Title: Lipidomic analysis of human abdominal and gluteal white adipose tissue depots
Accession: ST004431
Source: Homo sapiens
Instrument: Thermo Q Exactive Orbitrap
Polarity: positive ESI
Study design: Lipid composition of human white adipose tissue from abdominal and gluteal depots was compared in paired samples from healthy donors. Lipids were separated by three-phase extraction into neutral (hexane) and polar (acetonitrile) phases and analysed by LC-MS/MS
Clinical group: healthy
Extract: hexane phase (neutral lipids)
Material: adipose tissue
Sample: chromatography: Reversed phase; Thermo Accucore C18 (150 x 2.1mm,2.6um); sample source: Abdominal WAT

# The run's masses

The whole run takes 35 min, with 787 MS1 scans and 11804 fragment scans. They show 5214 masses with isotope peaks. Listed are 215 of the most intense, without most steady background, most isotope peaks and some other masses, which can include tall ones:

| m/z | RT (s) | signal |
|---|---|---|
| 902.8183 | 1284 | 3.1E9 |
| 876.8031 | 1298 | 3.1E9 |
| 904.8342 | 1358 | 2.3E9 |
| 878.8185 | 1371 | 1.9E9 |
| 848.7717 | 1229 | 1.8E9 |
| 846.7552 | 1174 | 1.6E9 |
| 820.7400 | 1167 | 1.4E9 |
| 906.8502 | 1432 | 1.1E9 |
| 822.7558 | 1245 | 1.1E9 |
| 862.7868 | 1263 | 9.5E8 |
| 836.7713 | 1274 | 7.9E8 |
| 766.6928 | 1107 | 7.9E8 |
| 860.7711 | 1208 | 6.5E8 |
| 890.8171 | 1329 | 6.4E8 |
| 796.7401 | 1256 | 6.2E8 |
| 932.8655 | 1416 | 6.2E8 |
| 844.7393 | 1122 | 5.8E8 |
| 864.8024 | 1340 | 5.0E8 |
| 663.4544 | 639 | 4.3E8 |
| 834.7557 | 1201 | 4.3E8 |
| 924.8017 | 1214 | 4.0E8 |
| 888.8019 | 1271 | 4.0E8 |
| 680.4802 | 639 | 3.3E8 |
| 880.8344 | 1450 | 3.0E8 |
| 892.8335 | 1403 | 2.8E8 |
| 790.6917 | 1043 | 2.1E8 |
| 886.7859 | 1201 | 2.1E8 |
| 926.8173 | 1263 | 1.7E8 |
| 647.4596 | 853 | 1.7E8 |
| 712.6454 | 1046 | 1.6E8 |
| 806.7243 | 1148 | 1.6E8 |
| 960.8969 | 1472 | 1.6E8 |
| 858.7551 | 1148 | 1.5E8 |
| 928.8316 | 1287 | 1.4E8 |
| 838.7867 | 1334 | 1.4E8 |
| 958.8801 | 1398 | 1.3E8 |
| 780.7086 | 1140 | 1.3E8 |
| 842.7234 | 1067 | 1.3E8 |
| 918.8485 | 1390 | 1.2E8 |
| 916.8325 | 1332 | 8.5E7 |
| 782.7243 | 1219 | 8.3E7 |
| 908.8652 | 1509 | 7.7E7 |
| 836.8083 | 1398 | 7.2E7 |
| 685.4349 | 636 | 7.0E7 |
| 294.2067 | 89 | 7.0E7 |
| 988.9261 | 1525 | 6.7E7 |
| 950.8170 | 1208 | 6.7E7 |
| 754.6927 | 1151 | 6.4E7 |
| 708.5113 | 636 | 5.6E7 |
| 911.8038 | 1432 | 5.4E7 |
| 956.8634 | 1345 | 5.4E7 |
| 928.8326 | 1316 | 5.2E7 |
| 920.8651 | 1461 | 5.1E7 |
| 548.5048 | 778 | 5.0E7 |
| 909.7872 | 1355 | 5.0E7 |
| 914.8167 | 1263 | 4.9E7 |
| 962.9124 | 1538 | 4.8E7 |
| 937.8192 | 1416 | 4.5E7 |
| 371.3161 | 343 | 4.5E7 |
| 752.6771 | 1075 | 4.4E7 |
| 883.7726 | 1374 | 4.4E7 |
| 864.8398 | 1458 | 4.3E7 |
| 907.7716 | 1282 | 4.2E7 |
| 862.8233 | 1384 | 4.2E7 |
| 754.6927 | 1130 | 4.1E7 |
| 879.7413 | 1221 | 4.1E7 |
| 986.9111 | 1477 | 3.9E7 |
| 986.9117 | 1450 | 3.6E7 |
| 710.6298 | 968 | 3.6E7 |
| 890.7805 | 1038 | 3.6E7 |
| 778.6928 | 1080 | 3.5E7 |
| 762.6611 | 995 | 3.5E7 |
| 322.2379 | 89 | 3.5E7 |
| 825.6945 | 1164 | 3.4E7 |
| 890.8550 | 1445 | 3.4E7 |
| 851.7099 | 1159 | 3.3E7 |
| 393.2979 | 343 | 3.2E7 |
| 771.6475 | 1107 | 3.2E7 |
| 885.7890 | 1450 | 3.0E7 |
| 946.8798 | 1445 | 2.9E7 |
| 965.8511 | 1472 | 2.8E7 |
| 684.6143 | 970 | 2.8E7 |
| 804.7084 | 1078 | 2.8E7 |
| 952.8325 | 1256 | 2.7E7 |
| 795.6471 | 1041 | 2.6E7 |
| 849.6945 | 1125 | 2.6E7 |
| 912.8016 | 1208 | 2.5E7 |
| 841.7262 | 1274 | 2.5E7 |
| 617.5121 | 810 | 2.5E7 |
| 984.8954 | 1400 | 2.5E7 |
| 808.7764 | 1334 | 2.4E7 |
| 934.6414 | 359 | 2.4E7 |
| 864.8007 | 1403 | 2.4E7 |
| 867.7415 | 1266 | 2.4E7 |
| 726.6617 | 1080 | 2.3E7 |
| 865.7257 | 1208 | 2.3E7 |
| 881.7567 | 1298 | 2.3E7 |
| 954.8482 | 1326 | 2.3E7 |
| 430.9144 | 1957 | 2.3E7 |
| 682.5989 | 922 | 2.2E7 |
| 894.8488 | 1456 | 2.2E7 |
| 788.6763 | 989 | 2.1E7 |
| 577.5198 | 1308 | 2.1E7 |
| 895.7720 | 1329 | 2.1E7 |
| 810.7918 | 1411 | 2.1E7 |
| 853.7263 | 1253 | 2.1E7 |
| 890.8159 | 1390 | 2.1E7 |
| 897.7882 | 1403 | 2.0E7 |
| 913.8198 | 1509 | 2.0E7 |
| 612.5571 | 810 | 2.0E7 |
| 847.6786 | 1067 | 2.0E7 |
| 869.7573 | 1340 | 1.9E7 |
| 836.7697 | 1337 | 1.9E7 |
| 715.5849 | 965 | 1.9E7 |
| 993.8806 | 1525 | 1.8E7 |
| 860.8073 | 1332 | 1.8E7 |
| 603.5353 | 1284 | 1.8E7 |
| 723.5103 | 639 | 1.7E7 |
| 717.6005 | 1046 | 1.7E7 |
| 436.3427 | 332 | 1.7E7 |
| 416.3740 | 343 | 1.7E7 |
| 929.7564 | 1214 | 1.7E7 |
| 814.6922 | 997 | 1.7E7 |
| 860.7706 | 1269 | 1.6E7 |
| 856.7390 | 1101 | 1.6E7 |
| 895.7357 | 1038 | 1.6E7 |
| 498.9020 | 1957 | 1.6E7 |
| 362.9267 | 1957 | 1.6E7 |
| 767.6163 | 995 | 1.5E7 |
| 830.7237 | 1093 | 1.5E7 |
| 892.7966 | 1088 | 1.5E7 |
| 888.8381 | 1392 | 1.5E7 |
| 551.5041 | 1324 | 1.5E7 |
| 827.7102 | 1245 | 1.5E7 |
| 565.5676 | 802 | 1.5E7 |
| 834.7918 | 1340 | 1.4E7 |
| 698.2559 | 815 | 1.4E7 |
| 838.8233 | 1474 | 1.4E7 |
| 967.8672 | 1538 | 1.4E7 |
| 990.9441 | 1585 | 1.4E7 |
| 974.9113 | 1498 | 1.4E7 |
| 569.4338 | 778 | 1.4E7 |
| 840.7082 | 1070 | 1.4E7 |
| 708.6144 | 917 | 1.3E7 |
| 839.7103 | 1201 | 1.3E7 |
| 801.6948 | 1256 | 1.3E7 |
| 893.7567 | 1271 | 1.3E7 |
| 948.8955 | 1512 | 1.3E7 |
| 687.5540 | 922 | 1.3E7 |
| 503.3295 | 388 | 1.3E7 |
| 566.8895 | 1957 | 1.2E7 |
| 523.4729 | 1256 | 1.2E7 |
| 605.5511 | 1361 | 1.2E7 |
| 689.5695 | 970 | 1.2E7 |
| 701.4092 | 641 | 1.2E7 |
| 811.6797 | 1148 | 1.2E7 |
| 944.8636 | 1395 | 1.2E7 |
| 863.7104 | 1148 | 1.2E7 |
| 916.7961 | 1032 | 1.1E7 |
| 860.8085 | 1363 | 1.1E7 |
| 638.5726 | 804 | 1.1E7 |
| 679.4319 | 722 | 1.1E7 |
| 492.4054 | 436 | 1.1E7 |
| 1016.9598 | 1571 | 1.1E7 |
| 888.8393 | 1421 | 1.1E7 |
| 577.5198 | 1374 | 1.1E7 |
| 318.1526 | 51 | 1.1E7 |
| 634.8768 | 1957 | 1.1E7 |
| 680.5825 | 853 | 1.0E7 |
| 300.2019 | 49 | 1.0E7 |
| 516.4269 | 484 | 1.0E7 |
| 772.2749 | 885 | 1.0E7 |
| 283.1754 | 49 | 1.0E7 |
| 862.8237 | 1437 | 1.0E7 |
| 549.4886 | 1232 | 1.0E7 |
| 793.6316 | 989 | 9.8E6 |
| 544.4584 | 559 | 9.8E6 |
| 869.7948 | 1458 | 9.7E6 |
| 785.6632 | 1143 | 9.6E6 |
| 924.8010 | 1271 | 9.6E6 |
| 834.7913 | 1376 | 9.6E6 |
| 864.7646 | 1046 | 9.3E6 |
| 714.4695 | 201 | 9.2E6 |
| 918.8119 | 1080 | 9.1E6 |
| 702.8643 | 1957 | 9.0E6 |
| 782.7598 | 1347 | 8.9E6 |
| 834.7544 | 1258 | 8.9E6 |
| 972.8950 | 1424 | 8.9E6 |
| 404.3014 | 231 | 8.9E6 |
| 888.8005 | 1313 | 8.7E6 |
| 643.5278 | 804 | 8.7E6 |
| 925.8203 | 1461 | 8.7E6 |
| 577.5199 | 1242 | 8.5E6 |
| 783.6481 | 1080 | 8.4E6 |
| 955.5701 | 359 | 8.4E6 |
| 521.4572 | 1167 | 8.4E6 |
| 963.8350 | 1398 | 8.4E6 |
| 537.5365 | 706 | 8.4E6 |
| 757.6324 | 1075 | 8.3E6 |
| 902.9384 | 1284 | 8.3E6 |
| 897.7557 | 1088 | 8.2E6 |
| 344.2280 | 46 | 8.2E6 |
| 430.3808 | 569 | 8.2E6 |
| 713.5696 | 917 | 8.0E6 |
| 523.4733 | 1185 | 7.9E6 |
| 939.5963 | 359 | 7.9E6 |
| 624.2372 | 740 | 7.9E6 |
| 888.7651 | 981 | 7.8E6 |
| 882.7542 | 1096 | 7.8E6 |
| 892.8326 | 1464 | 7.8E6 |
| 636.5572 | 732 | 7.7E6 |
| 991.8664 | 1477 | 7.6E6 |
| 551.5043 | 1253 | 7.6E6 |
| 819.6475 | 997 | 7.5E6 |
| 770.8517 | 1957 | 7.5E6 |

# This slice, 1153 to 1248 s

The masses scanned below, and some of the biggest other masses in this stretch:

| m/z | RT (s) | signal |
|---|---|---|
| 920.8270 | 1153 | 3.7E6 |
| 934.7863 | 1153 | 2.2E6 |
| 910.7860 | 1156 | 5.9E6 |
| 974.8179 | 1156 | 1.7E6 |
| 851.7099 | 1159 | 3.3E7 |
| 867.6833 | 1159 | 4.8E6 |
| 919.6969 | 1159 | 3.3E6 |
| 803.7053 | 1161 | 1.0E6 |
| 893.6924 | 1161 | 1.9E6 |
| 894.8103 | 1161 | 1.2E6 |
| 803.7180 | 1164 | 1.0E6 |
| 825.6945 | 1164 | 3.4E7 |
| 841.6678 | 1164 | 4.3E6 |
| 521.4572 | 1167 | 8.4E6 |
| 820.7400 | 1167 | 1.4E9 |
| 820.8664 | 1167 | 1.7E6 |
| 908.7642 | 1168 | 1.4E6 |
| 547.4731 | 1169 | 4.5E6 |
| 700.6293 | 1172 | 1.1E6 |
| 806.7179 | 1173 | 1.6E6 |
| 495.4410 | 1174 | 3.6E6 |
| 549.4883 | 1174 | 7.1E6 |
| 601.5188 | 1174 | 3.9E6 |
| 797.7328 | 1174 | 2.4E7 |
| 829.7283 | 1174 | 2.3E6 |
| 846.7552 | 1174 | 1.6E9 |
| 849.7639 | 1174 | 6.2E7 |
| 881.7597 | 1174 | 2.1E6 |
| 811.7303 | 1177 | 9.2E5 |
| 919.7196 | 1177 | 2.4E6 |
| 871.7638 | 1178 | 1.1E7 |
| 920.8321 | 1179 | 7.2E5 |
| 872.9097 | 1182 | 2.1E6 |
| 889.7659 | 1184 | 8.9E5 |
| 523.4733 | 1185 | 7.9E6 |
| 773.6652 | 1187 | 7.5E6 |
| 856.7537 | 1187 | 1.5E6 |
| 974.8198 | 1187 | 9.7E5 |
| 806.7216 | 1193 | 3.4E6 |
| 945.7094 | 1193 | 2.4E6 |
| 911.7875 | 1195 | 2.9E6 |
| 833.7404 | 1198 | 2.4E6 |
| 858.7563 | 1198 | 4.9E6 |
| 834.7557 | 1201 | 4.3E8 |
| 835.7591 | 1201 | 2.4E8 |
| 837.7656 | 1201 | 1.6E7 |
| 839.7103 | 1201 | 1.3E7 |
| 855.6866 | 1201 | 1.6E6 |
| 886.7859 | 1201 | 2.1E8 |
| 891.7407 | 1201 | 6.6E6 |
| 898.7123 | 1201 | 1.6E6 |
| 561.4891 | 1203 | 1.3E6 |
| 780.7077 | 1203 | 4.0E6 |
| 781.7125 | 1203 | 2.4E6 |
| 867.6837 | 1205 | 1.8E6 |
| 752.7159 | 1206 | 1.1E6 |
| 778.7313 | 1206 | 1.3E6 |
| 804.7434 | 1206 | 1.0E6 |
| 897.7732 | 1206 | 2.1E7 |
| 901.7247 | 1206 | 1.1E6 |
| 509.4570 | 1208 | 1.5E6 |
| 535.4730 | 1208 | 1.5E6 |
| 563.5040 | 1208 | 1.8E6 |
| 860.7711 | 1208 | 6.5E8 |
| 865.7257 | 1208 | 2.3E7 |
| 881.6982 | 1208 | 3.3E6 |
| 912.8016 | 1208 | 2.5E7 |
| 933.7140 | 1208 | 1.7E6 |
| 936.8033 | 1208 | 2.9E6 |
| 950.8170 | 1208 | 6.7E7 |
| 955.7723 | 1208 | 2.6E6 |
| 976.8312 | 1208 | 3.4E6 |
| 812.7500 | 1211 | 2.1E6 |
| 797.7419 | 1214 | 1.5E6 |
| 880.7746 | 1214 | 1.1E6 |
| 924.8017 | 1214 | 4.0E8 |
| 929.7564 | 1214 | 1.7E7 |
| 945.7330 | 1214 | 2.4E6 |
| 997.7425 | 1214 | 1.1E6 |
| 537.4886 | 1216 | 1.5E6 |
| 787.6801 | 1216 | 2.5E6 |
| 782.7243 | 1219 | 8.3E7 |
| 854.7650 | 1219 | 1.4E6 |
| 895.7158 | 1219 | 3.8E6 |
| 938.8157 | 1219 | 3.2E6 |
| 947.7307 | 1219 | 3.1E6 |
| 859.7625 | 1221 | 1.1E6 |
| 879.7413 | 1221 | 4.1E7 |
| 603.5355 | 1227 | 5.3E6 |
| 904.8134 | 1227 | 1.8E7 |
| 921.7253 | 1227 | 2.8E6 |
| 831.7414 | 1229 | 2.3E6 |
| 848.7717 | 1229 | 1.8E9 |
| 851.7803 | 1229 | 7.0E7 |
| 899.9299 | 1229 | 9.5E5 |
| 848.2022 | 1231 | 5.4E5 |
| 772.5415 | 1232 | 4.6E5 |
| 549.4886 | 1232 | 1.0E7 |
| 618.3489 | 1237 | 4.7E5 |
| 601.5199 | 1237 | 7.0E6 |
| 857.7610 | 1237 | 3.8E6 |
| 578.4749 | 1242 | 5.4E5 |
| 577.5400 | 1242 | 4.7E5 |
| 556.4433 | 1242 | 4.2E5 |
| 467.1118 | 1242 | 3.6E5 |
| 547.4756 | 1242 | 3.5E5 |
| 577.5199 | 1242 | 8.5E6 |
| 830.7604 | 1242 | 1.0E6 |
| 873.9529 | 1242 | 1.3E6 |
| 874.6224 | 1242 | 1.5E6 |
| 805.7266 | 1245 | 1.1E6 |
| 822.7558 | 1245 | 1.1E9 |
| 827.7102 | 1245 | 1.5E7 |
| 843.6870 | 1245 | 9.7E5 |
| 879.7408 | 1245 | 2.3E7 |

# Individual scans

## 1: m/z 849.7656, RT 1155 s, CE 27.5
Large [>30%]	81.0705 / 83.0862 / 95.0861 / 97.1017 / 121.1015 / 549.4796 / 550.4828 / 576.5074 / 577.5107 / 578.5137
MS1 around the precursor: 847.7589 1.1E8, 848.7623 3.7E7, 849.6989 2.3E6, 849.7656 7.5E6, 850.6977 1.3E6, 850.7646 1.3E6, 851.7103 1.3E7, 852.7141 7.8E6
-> Composition C52H101N2O6+; not identified further. Another ion of the same compound would help confirm this.
Assigned peaks: 577.5107 = C36H67NO4+•; 549.4796 = C34H63NO4+•; 97.1017 = C7H13+; 95.0861 = C7H11+; 83.0862 = C6H11+; 81.0705 = C6H9+

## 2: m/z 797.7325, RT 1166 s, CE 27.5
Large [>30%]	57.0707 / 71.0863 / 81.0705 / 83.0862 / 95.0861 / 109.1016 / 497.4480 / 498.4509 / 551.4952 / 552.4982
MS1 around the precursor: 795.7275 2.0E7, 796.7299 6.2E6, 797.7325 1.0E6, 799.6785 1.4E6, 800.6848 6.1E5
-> Tentative composition C48H97N2O6+. Another ion of the same compound would help confirm this.
Assigned peaks: 109.1016 = C8H13+; 95.0861 = C7H11+; 83.0862 = C6H11+; 81.0705 = C6H9+; 71.0863 = C5H11+; 57.0707 = C4H9+

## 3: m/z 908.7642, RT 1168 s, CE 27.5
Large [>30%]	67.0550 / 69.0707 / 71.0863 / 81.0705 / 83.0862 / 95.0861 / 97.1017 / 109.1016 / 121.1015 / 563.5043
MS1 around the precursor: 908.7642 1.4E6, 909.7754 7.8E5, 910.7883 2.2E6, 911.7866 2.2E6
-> Fragments with one fitting formula: 109.1016 C8H13+, 97.1017 C7H13+, 95.0861 C7H11+, 83.0862 C6H11+, 81.0705 C6H9+, 71.0863 C5H11+, 69.0707 C5H9+, 67.0550 C5H7+.

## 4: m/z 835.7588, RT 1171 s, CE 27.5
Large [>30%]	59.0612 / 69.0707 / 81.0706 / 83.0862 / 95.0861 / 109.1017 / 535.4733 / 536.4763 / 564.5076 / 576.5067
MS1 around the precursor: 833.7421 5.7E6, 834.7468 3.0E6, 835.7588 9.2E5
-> Composition C52H100NO6+; not identified further. The selected precursor is its M+1 isotope peak.

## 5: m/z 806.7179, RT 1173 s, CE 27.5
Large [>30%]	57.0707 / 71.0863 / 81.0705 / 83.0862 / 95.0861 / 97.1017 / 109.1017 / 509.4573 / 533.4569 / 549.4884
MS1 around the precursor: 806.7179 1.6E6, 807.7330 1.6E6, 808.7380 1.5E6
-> Fragments with one fitting formula: 109.1017 C8H13+, 97.1017 C7H13+, 95.0861 C7H11+, 83.0862 C6H11+, 81.0705 C6H9+, 71.0863 C5H11+, 57.0707 C4H9+.

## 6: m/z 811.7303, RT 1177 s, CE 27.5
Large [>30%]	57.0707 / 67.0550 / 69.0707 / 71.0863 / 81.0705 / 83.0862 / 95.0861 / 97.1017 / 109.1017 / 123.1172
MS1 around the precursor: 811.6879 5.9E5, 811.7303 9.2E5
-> Fragments with one fitting formula: 109.1017 C8H13+, 97.1017 C7H13+, 95.0861 C7H11+, 83.0862 C6H11+, 81.0705 C6H9+, 71.0863 C5H11+, 69.0707 C5H9+, 67.0550 C5H7+, 57.0707 C4H9+.

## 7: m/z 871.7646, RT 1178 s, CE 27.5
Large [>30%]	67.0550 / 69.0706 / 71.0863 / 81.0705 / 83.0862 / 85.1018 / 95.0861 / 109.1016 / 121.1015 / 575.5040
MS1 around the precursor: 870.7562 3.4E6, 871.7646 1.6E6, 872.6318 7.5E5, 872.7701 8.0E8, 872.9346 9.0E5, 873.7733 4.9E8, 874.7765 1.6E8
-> Fragments with one fitting formula: 109.1016 C8H13+, 95.0861 C7H11+, 85.1018 C6H13+, 83.0862 C6H11+, 81.0705 C6H9+, 71.0863 C5H11+, 69.0706 C5H9+, 67.0550 C5H7+.

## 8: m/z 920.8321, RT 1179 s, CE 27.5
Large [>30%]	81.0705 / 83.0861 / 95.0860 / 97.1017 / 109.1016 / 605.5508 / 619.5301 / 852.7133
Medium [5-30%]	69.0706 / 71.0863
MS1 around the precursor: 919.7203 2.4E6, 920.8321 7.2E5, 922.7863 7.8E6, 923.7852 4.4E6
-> Tentative composition C57H110NO7+.
Assigned peaks: 109.1016 = C8H13+; 97.1017 = C7H13+; 95.0860 = C7H11+; 83.0861 = C6H11+; 81.0705 = C6H9+; 71.0863 = C5H11+; 69.0706 = C5H9+

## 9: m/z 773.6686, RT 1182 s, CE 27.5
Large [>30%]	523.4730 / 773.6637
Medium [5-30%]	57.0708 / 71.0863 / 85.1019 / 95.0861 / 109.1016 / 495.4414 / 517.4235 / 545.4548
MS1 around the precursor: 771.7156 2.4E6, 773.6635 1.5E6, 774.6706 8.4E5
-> Fragments with one fitting formula: 109.1016 C8H13+, 95.0861 C7H11+, 85.1019 C6H13+, 71.0863 C5H11+, 57.0708 C4H9+.

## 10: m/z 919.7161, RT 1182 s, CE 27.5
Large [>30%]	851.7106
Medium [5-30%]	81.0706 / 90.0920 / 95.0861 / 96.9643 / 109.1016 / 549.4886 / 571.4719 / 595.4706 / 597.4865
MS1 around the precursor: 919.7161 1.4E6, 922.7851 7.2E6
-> Composition C57H100KO6+; not identified further. Another ion of the same compound would help confirm this.

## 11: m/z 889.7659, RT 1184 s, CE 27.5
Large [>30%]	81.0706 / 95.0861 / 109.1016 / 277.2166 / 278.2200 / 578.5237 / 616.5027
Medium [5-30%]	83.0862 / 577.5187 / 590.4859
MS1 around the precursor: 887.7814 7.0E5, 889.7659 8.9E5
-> Tentative composition C55H102NO7+.

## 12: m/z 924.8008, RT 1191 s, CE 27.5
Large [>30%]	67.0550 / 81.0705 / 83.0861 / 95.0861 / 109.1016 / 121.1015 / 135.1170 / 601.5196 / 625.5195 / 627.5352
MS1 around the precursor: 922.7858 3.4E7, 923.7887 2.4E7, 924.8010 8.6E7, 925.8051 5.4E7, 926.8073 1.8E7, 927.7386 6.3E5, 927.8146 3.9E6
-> triacylglycerol; TG 56:6; C59H102O6; [M+NH4]+.
Assigned peaks: 601.5196 = C39H69O4+; 109.1016 = C8H13+; 95.0861 = C7H11+; 83.0861 = C6H11+; 81.0705 = C6H9+; 67.0550 = C5H7+

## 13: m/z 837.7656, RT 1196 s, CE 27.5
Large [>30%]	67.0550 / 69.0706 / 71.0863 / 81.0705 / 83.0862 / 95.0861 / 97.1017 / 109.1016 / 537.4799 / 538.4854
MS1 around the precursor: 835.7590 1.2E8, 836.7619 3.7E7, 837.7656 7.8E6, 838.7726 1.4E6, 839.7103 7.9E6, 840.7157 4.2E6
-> Composition C51H101N2O6+; not identified further. Another ion of the same compound would help confirm this.
Assigned peaks: 538.4854 = C33H64NO4+; 109.1016 = C8H13+; 97.1017 = C7H13+; 95.0861 = C7H11+; 83.0862 = C6H11+; 81.0705 = C6H9+; 71.0863 = C5H11+; 69.0706 = C5H9+; 67.0550 = C5H7+

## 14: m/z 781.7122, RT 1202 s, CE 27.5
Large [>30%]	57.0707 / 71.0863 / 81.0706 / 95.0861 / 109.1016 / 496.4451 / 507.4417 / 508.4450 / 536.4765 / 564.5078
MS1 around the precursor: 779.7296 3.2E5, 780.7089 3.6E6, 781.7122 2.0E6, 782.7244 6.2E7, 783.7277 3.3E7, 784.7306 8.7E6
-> Composition C48H94NO6+; not identified further. The selected precursor is its M+1 isotope peak.

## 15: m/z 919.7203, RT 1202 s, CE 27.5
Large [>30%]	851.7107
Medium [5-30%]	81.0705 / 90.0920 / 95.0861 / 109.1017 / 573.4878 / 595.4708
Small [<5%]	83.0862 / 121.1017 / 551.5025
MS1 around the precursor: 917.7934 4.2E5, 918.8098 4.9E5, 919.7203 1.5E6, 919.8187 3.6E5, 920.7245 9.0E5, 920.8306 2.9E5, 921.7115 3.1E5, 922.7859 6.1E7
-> Tentative composition C57H100KO6+. Another ion of the same compound would help confirm this.

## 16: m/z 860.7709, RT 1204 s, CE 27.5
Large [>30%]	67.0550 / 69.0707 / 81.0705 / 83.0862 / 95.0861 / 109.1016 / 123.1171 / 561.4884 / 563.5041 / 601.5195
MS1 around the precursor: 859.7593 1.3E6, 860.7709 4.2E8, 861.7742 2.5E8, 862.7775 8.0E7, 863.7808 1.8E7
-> Level 3: TG 51:3 | C54H98O6 | [M+NH4]+. Sum composition; the individual chains are not resolved.
Assigned peaks: 563.5041 = C36H67O4+; 561.4884 = C36H65O4+; 109.1016 = C8H13+; 95.0861 = C7H11+; 83.0862 = C6H11+; 81.0705 = C6H9+; 69.0707 = C5H9+; 67.0550 = C5H7+

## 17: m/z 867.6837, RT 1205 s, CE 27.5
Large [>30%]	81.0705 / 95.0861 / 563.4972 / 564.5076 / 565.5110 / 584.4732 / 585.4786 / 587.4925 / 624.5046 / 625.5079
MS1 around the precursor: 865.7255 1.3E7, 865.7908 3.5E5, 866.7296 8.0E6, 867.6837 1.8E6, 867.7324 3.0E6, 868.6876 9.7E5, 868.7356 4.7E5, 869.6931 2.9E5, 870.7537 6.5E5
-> Tentative composition C53H96KO6+.
Assigned peaks: 564.5076 = C38H69K+•; 563.4972 = C38H68K+; 95.0861 = C7H11+; 81.0705 = C6H9+

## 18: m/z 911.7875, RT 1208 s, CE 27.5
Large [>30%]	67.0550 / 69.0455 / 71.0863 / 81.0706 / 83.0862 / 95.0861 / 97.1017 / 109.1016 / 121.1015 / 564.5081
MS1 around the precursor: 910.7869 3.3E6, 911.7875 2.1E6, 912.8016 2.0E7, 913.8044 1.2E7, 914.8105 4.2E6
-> Tentative composition C58H104NO6+.

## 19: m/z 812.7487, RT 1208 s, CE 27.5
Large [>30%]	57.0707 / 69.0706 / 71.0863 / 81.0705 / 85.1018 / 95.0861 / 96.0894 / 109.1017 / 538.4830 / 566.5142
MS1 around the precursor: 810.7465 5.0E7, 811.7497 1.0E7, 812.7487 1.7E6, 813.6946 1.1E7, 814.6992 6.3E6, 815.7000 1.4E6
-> Fragments with one fitting formula: 109.1017 C8H13+, 95.0861 C7H11+, 85.1018 C6H13+, 81.0705 C6H9+, 71.0863 C5H11+, 69.0706 C5H9+, 57.0707 C4H9+.

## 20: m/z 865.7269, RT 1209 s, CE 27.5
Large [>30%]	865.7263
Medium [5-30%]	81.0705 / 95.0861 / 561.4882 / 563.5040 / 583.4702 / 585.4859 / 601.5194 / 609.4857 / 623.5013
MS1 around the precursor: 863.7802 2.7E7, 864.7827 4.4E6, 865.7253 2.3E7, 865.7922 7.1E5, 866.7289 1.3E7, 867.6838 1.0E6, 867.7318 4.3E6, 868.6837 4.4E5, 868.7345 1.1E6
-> Appears at about the same time as scan 16, and together they fit one molecule, C54H98O6, as [M+NH4]+ there and [M+Na]+ here. The ion is then C54H98NaO6+.
Assigned peaks: 865.7263 = C54H98NaO6+ precursor; 601.5194 = C37H70NaO4+; 585.4859 = C36H66NaO4+; 95.0861 = C7H11+; 81.0705 = C6H9+

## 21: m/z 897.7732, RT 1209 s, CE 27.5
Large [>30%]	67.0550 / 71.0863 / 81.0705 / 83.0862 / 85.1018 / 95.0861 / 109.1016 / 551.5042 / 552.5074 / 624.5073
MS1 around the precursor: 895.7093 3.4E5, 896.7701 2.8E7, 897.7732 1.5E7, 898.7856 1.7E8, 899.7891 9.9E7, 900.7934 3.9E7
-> Composition C57H102NO6+; not identified further. Class: Glycerolipids. The selected precursor is its M+1 isotope peak.

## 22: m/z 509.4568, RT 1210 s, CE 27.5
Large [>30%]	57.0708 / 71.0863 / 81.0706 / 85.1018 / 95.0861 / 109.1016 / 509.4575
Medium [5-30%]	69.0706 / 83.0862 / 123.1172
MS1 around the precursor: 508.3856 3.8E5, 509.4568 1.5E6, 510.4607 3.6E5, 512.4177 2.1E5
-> Tentative composition C32H61O4+.
Assigned peaks: 509.4575 = C32H61O4+ precursor; 109.1016 = C8H13+; 95.0861 = C7H11+; 85.1018 = C6H13+; 83.0862 = C6H11+; 81.0706 = C6H9+; 71.0863 = C5H11+; 69.0706 = C5H9+; 57.0708 = C4H9+

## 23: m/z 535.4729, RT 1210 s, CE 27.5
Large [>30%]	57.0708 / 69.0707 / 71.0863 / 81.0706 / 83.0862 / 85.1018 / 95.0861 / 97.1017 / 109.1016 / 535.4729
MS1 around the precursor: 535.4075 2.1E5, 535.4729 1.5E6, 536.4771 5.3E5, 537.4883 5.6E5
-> Composition C34H63O4+; not identified further. Class: Glycerolipids.
Assigned peaks: 535.4729 = C34H63O4+ precursor; 109.1016 = C8H13+; 97.1017 = C7H13+; 95.0861 = C7H11+; 85.1018 = C6H13+; 83.0862 = C6H11+; 81.0706 = C6H9+; 71.0863 = C5H11+; 69.0707 = C5H9+; 57.0708 = C4H9+

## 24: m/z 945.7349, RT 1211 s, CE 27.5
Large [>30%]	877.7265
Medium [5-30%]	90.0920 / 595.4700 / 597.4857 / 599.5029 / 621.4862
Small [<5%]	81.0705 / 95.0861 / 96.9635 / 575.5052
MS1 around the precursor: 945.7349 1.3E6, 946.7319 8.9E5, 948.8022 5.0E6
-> This mass peaks at the same time as that of scan 12, and together they fit one molecule, C59H102O6, as [M+NH4]+ there and [M+K]+ here. That would make the ion C59H102KO6+.

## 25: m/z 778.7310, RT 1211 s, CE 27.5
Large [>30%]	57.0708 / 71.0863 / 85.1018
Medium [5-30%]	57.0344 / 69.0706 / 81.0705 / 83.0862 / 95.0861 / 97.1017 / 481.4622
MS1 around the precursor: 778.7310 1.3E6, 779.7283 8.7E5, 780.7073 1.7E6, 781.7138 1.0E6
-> Tentative composition C49H96NO5+.
Assigned peaks: 481.4622 = C31H61O3+; 97.1017 = C7H13+; 95.0861 = C7H11+; 85.1018 = C6H13+; 83.0862 = C6H11+; 81.0705 = C6H9+; 71.0863 = C5H11+; 69.0706 = C5H9+; 57.0708 = C4H9+; 57.0344 = C3H5O+

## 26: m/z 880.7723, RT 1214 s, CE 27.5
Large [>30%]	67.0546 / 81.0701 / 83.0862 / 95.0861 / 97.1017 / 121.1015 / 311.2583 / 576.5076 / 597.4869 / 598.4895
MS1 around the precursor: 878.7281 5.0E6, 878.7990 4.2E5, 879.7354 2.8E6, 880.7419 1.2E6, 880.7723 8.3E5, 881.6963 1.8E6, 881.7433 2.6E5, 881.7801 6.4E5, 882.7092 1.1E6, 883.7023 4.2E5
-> Fragments with one fitting formula: 97.1017 C7H13+, 95.0861 C7H11+, 83.0862 C6H11+, 81.0701 C6H9+, 67.0546 C5H7+. The spectrum may be mixed.

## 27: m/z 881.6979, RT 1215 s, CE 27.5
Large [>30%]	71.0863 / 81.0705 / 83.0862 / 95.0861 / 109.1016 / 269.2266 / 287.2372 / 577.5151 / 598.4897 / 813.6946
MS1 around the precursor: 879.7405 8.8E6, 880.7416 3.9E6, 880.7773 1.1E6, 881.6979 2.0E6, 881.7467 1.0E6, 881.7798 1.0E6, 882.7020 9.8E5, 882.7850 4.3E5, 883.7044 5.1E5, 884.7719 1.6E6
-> Elutes with scan 16, and together they fit one molecule, C54H98O6, as [M+NH4]+ there and [M+K]+ here. That would make the ion C54H98KO6+.
Assigned peaks: 577.5151 = C39H70K+; 109.1016 = C8H13+; 95.0861 = C7H11+; 83.0862 = C6H11+; 81.0705 = C6H9+; 71.0863 = C5H11+

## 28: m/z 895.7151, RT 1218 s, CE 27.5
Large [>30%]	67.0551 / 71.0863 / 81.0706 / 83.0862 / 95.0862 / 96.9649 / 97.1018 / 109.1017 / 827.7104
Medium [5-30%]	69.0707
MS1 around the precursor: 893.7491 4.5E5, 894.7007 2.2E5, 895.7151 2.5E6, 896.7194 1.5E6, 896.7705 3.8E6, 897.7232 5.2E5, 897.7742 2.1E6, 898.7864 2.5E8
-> Tentative composition C55H100KO6+. Another ion of the same compound would help confirm this.
Assigned peaks: 109.1017 = C8H13+; 97.1018 = C7H13+; 95.0862 = C7H11+; 83.0862 = C6H11+; 81.0706 = C6H9+; 71.0863 = C5H11+; 69.0707 = C5H9+; 67.0551 = C5H7+

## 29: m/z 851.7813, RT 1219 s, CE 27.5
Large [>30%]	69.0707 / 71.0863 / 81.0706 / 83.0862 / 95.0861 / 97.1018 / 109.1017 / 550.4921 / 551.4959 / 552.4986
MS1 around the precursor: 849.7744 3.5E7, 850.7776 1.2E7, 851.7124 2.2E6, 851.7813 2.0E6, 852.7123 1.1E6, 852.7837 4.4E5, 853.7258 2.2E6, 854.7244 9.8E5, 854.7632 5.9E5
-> Composition C52H103N2O6+; not identified further. Another ion of the same compound would help confirm this. The spectrum may be mixed.
Assigned peaks: 109.1017 = C8H13+; 97.1018 = C7H13+; 95.0861 = C7H11+; 83.0862 = C6H11+; 81.0706 = C6H9+; 71.0863 = C5H11+; 69.0707 = C5H9+

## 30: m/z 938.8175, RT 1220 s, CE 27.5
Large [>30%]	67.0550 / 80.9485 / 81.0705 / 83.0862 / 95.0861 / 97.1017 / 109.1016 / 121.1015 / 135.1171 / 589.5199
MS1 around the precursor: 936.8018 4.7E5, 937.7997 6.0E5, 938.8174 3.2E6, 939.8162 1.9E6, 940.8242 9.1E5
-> Composition C60H108NO6+; not identified further.
Assigned peaks: 589.5199 = C38H69O4+; 109.1016 = C8H13+; 97.1017 = C7H13+; 95.0861 = C7H11+; 83.0862 = C6H11+; 81.0705 = C6H9+; 67.0550 = C5H7+

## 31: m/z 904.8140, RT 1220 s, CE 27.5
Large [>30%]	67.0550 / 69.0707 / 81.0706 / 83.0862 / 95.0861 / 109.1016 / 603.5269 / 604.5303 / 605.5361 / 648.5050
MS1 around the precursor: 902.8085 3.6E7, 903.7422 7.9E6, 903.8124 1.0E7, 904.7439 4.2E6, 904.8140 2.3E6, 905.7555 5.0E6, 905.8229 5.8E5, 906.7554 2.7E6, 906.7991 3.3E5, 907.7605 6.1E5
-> Fragments with one fitting formula: 109.1016 C8H13+, 95.0861 C7H11+, 83.0862 C6H11+, 81.0706 C6H9+, 69.0707 C5H9+, 67.0550 C5H7+. The spectrum may be mixed.

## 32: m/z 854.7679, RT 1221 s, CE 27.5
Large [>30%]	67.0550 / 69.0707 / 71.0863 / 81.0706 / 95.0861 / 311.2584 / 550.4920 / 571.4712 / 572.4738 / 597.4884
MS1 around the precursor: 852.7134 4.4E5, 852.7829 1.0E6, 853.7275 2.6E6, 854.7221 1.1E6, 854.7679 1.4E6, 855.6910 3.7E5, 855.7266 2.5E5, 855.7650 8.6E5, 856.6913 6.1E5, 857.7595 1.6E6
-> Fragments with one fitting formula: 95.0861 C7H11+, 81.0706 C6H9+, 71.0863 C5H11+, 69.0707 C5H9+, 67.0550 C5H7+.

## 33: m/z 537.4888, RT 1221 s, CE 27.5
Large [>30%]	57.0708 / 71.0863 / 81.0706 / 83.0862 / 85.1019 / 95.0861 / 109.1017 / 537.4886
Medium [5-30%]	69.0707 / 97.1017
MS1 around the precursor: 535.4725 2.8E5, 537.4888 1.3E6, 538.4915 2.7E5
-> Composition C34H65O4+; not identified further.
Assigned peaks: 537.4886 = C34H65O4+ precursor; 109.1017 = C8H13+; 97.1017 = C7H13+; 95.0861 = C7H11+; 85.1019 = C6H13+; 83.0862 = C6H11+; 81.0706 = C6H9+; 71.0863 = C5H11+; 69.0707 = C5H9+; 57.0708 = C4H9+

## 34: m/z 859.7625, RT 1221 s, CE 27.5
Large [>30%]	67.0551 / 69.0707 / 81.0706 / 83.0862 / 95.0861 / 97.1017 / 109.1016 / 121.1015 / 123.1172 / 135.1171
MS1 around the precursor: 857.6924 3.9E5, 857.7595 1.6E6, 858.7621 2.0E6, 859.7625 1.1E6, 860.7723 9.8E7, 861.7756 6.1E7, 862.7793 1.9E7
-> Tentative composition C54H100NO6+. The selected precursor is its M+1 isotope peak.

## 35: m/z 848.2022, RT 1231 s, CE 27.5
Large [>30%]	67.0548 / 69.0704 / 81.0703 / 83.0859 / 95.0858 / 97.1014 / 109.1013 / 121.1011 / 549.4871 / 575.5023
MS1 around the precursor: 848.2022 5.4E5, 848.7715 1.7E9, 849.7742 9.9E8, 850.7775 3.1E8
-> Fragments with one fitting formula: 109.1013 C8H13+, 97.1014 C7H13+, 95.0858 C7H11+, 83.0859 C6H11+, 81.0703 C6H9+, 69.0704 C5H9+, 67.0548 C5H7+. The spectrum may be mixed.

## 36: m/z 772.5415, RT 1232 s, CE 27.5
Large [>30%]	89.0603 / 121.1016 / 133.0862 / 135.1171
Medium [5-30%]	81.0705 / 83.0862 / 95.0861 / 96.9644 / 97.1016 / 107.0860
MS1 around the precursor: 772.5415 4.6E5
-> Tentative composition C38H78NO14+. This spectrum alone may not be enough to confirm it.
Assigned peaks: 133.0862 = C6H13O3+; 107.0860 = C8H11+; 97.1016 = C7H13+; 95.0861 = C7H11+; 89.0603 = C4H9O2+; 83.0862 = C6H11+; 81.0705 = C6H9+

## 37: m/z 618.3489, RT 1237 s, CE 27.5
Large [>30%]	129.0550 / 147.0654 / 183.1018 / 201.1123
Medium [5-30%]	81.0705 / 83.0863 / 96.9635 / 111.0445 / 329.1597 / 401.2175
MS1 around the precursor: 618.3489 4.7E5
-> Likely (AA-BD)3 cyclic, O=C1CCCCC(=O)OCCCCOC(=O)CCCCC(=O)OCCCCOC(=O)CCCCC(=O)OCCCCO1 (C30H48O12, [M+NH4]+).
Chance of each structure for C30H48O12 [M+NH4]+: (AA-BD)3 cyclic, O=C1CCCCC(=O)OCCCCOC(=O)CCCCC(=O)OCCCCOC(=O)CCCCC(=O)OCCCCO1 0.78; other 0.22
Assigned peaks: 401.2175 = C20H33O8+; 201.1123 = C10H17O4+; 183.1018 = C10H15O3+; 147.0654 = C6H11O4+; 129.0550 = C6H9O3+; 111.0445 = C6H7O2+; 83.0863 = C6H11+; 81.0705 = C6H9+

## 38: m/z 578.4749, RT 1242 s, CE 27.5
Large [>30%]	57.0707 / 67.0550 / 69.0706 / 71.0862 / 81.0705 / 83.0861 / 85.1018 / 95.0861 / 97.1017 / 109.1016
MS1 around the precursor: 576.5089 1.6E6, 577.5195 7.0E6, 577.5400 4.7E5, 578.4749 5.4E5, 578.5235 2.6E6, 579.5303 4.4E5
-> Fragments with one fitting formula: 109.1016 C8H13+, 97.1017 C7H13+, 95.0861 C7H11+, 85.1018 C6H13+, 83.0861 C6H11+, 81.0705 C6H9+, 71.0862 C5H11+, 69.0706 C5H9+, 67.0550 C5H7+, 57.0707 C4H9+. The spectrum may be mixed.

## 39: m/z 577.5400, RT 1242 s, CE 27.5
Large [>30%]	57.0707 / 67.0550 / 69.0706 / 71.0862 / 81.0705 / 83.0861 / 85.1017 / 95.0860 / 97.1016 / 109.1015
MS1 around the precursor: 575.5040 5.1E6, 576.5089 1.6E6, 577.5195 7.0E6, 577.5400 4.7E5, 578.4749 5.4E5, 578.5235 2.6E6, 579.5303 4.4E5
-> Fragments with one fitting formula: 109.1015 C8H13+, 97.1016 C7H13+, 95.0860 C7H11+, 85.1017 C6H13+, 83.0861 C6H11+, 81.0705 C6H9+, 71.0862 C5H11+, 69.0706 C5H9+, 67.0550 C5H7+, 57.0707 C4H9+. The spectrum may be mixed.

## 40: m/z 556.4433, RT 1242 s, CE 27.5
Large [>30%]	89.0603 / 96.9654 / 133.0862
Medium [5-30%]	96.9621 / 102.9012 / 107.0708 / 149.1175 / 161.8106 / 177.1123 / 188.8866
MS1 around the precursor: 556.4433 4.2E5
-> [M+NH4]+ of C28H58O9; a weak lead is Octaethylene glycol monododecyl ether, CCCCCCCCCCCCOCCOCCOCCOCCOCCOCCOCCOCCO or something close to it.
Assigned peaks: 177.1123 = C8H17O4+; 149.1175 = C7H17O3+; 133.0862 = C6H13O3+; 107.0708 = C4H11O3+; 89.0603 = C4H9O2+

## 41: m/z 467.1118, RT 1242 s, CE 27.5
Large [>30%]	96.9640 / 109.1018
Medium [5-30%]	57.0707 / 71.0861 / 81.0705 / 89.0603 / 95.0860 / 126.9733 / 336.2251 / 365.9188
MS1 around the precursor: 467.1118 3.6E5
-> Fragments with one fitting formula: 109.1018 C8H13+, 95.0860 C7H11+, 89.0603 C4H9O2+, 81.0705 C6H9+, 71.0861 C5H11+, 57.0707 C4H9+. Often a marker: 89.0603 (polyethylene glycol unit); isomers are possible.

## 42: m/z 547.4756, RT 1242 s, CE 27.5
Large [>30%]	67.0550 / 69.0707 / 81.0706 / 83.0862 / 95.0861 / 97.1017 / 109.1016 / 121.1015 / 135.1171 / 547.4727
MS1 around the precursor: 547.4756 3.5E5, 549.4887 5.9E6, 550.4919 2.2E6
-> Likely formula C35H64O5 ([M+H-H2O]+, ion C35H63O4+).
Assigned peaks: 547.4727 = C35H63O4+ precursor; 109.1016 = C8H13+; 97.1017 = C7H13+; 95.0861 = C7H11+; 83.0862 = C6H11+; 81.0706 = C6H9+; 69.0707 = C5H9+; 67.0550 = C5H7+

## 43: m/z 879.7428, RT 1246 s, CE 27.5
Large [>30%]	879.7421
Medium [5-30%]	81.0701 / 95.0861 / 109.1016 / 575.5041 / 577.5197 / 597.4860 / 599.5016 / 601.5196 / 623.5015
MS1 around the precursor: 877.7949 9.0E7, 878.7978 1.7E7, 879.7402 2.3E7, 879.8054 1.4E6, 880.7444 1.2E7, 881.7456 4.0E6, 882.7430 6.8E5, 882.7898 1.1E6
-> Likely formula C55H100O6 ([M+Na]+, ion C55H100NaO6+).
Assigned peaks: 879.7421 = C55H100NaO6+ precursor; 623.5015 = C39H68NaO4+; 599.5016 = C37H68NaO4+; 597.4860 = C37H66NaO4+; 109.1016 = C8H13+; 95.0861 = C7H11+; 81.0701 = C6H9+

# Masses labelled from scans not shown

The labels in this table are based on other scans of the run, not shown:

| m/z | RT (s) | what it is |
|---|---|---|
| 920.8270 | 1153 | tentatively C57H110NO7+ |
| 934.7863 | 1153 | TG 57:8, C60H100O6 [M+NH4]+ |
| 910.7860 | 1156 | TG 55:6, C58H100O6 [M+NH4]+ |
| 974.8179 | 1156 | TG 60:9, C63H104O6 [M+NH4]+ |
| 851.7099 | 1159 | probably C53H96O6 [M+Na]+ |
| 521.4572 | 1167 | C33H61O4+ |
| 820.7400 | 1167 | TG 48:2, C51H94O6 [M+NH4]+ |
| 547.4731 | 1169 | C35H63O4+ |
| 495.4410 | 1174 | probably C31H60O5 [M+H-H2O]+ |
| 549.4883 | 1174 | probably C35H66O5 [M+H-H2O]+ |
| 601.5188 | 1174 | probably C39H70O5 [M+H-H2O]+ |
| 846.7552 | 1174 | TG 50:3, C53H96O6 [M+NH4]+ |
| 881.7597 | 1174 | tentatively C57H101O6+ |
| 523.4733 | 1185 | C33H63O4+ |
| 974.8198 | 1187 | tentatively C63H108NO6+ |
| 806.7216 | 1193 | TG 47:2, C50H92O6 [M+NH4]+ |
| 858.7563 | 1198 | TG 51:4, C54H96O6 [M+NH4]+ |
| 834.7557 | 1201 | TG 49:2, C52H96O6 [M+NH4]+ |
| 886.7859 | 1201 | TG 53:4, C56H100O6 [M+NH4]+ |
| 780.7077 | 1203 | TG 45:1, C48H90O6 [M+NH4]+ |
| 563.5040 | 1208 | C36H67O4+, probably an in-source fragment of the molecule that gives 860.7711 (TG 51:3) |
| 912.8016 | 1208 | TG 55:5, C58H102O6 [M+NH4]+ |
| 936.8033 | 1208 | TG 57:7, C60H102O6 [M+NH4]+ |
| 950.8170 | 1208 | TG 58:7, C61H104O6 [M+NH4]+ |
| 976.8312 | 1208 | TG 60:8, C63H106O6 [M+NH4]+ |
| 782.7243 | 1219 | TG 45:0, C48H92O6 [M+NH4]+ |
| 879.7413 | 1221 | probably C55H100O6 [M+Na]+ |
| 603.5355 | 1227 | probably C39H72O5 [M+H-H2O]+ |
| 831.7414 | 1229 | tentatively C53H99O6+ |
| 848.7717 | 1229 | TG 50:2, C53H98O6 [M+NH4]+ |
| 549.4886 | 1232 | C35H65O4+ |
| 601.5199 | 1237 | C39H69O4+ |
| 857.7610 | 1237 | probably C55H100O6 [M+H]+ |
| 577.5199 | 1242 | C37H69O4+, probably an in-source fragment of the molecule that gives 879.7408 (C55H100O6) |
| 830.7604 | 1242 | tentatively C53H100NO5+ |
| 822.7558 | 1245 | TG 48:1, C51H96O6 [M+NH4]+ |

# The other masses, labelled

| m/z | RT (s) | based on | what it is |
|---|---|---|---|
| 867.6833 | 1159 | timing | probably [M+K]+ of the molecule that gives 851.7099 (C53H96O6) |
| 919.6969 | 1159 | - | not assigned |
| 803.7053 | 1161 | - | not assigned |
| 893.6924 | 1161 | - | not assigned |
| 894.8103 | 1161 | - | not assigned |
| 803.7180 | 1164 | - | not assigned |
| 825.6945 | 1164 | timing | probably [M+Na]+ of the molecule that gives 820.7400 (TG 48:2) |
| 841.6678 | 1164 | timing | probably [M+K]+ of the molecule that gives 820.7400 (TG 48:2) |
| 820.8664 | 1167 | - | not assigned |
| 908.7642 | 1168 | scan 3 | not assigned |
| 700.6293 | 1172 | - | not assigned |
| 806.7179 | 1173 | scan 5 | not assigned |
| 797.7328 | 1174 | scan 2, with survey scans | probably an isotope peak of 794.7241, and not the ion that its scan alone suggests |
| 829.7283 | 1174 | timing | probably [M+H]+ of the molecule that gives 846.7552 (TG 50:3) |
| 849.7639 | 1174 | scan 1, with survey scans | probably an isotope peak of 846.7552, and not the ion that its scan alone suggests |
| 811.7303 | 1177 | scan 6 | not assigned |
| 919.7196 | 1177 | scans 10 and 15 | probably C57H100KO6+ |
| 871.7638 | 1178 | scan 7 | not assigned |
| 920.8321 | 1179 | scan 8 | tentatively C57H110NO7+ |
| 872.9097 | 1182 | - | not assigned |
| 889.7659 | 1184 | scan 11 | perhaps an isotope peak of C55H102NO7+ |
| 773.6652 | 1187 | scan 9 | not assigned |
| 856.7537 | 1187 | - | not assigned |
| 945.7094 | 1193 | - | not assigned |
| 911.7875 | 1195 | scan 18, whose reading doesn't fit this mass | not assigned |
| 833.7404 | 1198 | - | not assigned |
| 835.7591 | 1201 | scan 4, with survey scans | probably an isotope peak of 834.7557 |
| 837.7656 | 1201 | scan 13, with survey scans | probably an isotope peak of 834.7557, and not the ion that its scan alone suggests |
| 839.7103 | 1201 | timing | probably [M+Na]+ of the molecule that gives 834.7557 (TG 49:2) |
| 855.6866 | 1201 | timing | probably [M+K]+ of the molecule that gives 834.7557 (TG 49:2) |
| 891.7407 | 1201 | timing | probably [M+Na]+ of the molecule that gives 886.7859 (TG 53:4) |
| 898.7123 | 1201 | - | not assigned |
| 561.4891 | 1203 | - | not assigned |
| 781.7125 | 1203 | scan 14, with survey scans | probably an isotope peak of 780.7077 |
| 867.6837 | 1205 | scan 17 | tentatively C53H96KO6+ |
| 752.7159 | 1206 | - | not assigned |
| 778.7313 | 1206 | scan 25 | tentatively C49H96NO5+ |
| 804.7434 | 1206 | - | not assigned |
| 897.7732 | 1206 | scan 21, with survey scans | probably an isotope peak of 896.7703 |
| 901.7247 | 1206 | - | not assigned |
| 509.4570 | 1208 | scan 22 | tentatively C32H61O4+ |
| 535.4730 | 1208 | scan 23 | C34H63O4+ |
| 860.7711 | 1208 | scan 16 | TG 51:3, C54H98O6 [M+NH4]+ |
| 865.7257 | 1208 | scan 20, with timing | probably [M+Na]+ of the molecule that gives 860.7711 (TG 51:3) |
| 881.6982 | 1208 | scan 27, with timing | probably [M+K]+ of the molecule that gives 860.7711 (TG 51:3) |
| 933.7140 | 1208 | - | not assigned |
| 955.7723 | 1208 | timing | probably [M+Na]+ of the molecule that gives 950.8170 (TG 58:7) |
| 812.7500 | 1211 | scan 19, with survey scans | probably an isotope peak of 808.7400 |
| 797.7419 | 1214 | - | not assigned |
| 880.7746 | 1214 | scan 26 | not assigned |
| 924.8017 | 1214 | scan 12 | TG 56:6, C59H102O6 [M+NH4]+ |
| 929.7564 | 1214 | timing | probably [M+Na]+ of the molecule that gives 924.8017 (TG 56:6) |
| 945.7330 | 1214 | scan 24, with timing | probably [M+K]+ of the molecule that gives 924.8017 (TG 56:6) |
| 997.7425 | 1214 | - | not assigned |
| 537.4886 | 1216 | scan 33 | C34H65O4+ |
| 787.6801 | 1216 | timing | probably [M+Na]+ of the molecule that gives 782.7243 (TG 45:0) |
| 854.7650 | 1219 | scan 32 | not assigned |
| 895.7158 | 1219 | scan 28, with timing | probably [M+K]+ of the molecule that gives 879.7413 (C55H100O6) |
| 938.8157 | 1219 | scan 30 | C60H108NO6+ |
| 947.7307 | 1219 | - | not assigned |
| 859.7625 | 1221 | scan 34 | perhaps an isotope peak of C54H100NO6+ |
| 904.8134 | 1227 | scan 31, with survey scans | probably an isotope peak of 900.8018 |
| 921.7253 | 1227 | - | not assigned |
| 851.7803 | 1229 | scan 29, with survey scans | probably an isotope peak of 848.7717, and not the ion that its scan alone suggests |
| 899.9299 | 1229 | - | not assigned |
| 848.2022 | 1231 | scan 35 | not assigned |
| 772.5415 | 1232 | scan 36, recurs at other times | tentatively C38H78NO14+ (perhaps background, or a peak's tail) |
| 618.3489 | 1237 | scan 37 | likely (AA-BD)3 cyclic, C30H48O12 [M+NH4]+, usually a lab contaminant |
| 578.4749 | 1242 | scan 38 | not assigned |
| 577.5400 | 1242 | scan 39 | not assigned |
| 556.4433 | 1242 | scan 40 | tentatively Octaethylene glycol monododecyl ether or an isomer, C28H58O9 [M+NH4]+, usually a lab contaminant |
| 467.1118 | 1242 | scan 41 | not assigned |
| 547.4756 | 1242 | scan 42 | probably C35H64O5 [M+H-H2O]+ |
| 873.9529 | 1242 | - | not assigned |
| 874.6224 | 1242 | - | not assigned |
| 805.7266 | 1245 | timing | probably [M+H]+ of the molecule that gives 822.7558 (TG 48:1) |
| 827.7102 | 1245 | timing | probably [M+Na]+ of the molecule that gives 822.7558 (TG 48:1) |
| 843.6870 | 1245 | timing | probably [M+K]+ of the molecule that gives 822.7558 (TG 48:1) |
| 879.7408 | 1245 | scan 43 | probably C55H100O6 [M+Na]+ |

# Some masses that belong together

- At 1159 s, 2 masses probably come from one molecule, C53H96O6: 851.7099 [M+Na]+ and 867.6833 [M+K]+.
- At 1167 s, 3 masses probably come from one molecule, TG 48:2 (C51H94O6): 820.7400 [M+NH4]+, 825.6945 [M+Na]+ and 841.6678 [M+K]+.
- At 1174 s, 2 masses probably come from one molecule, TG 50:3 (C53H96O6): 846.7552 [M+NH4]+ and 829.7283 [M+H]+.
- At 1201 s, 3 masses probably come from one molecule, TG 49:2 (C52H96O6): 834.7557 [M+NH4]+, 839.7103 [M+Na]+ and 855.6866 [M+K]+.
- At 1201 s, 2 masses probably come from one molecule, TG 53:4 (C56H100O6): 886.7859 [M+NH4]+ and 891.7407 [M+Na]+.
- At 1208 s, 4 masses probably come from one molecule, TG 51:3 (C54H98O6): 860.7711 [M+NH4]+, 865.7257 [M+Na]+, 881.6982 [M+K]+ and 563.5040 fragment.
- At 1208 s, 2 masses probably come from one molecule, TG 58:7 (C61H104O6): 950.8170 [M+NH4]+ and 955.7723 [M+Na]+.
- At 1214 s, 3 masses probably come from one molecule, TG 56:6 (C59H102O6): 924.8017 [M+NH4]+, 929.7564 [M+Na]+ and 945.7330 [M+K]+.
- At 1219 s, 2 masses probably come from one molecule, TG 45:0 (C48H92O6): 782.7243 [M+NH4]+ and 787.6801 [M+Na]+.
- At 1221 s, 2 masses probably come from one molecule, C55H100O6: 879.7413 [M+Na]+ and 895.7158 [M+K]+.
- At 1245 s, 4 masses probably come from one molecule, TG 48:1 (C51H96O6): 822.7558 [M+NH4]+, 805.7266 [M+H]+, 827.7102 [M+Na]+ and 843.6870 [M+K]+.
- At 1245 s, 2 masses probably come from one molecule, C55H100O6: 879.7408 [M+Na]+ and 577.5199 fragment.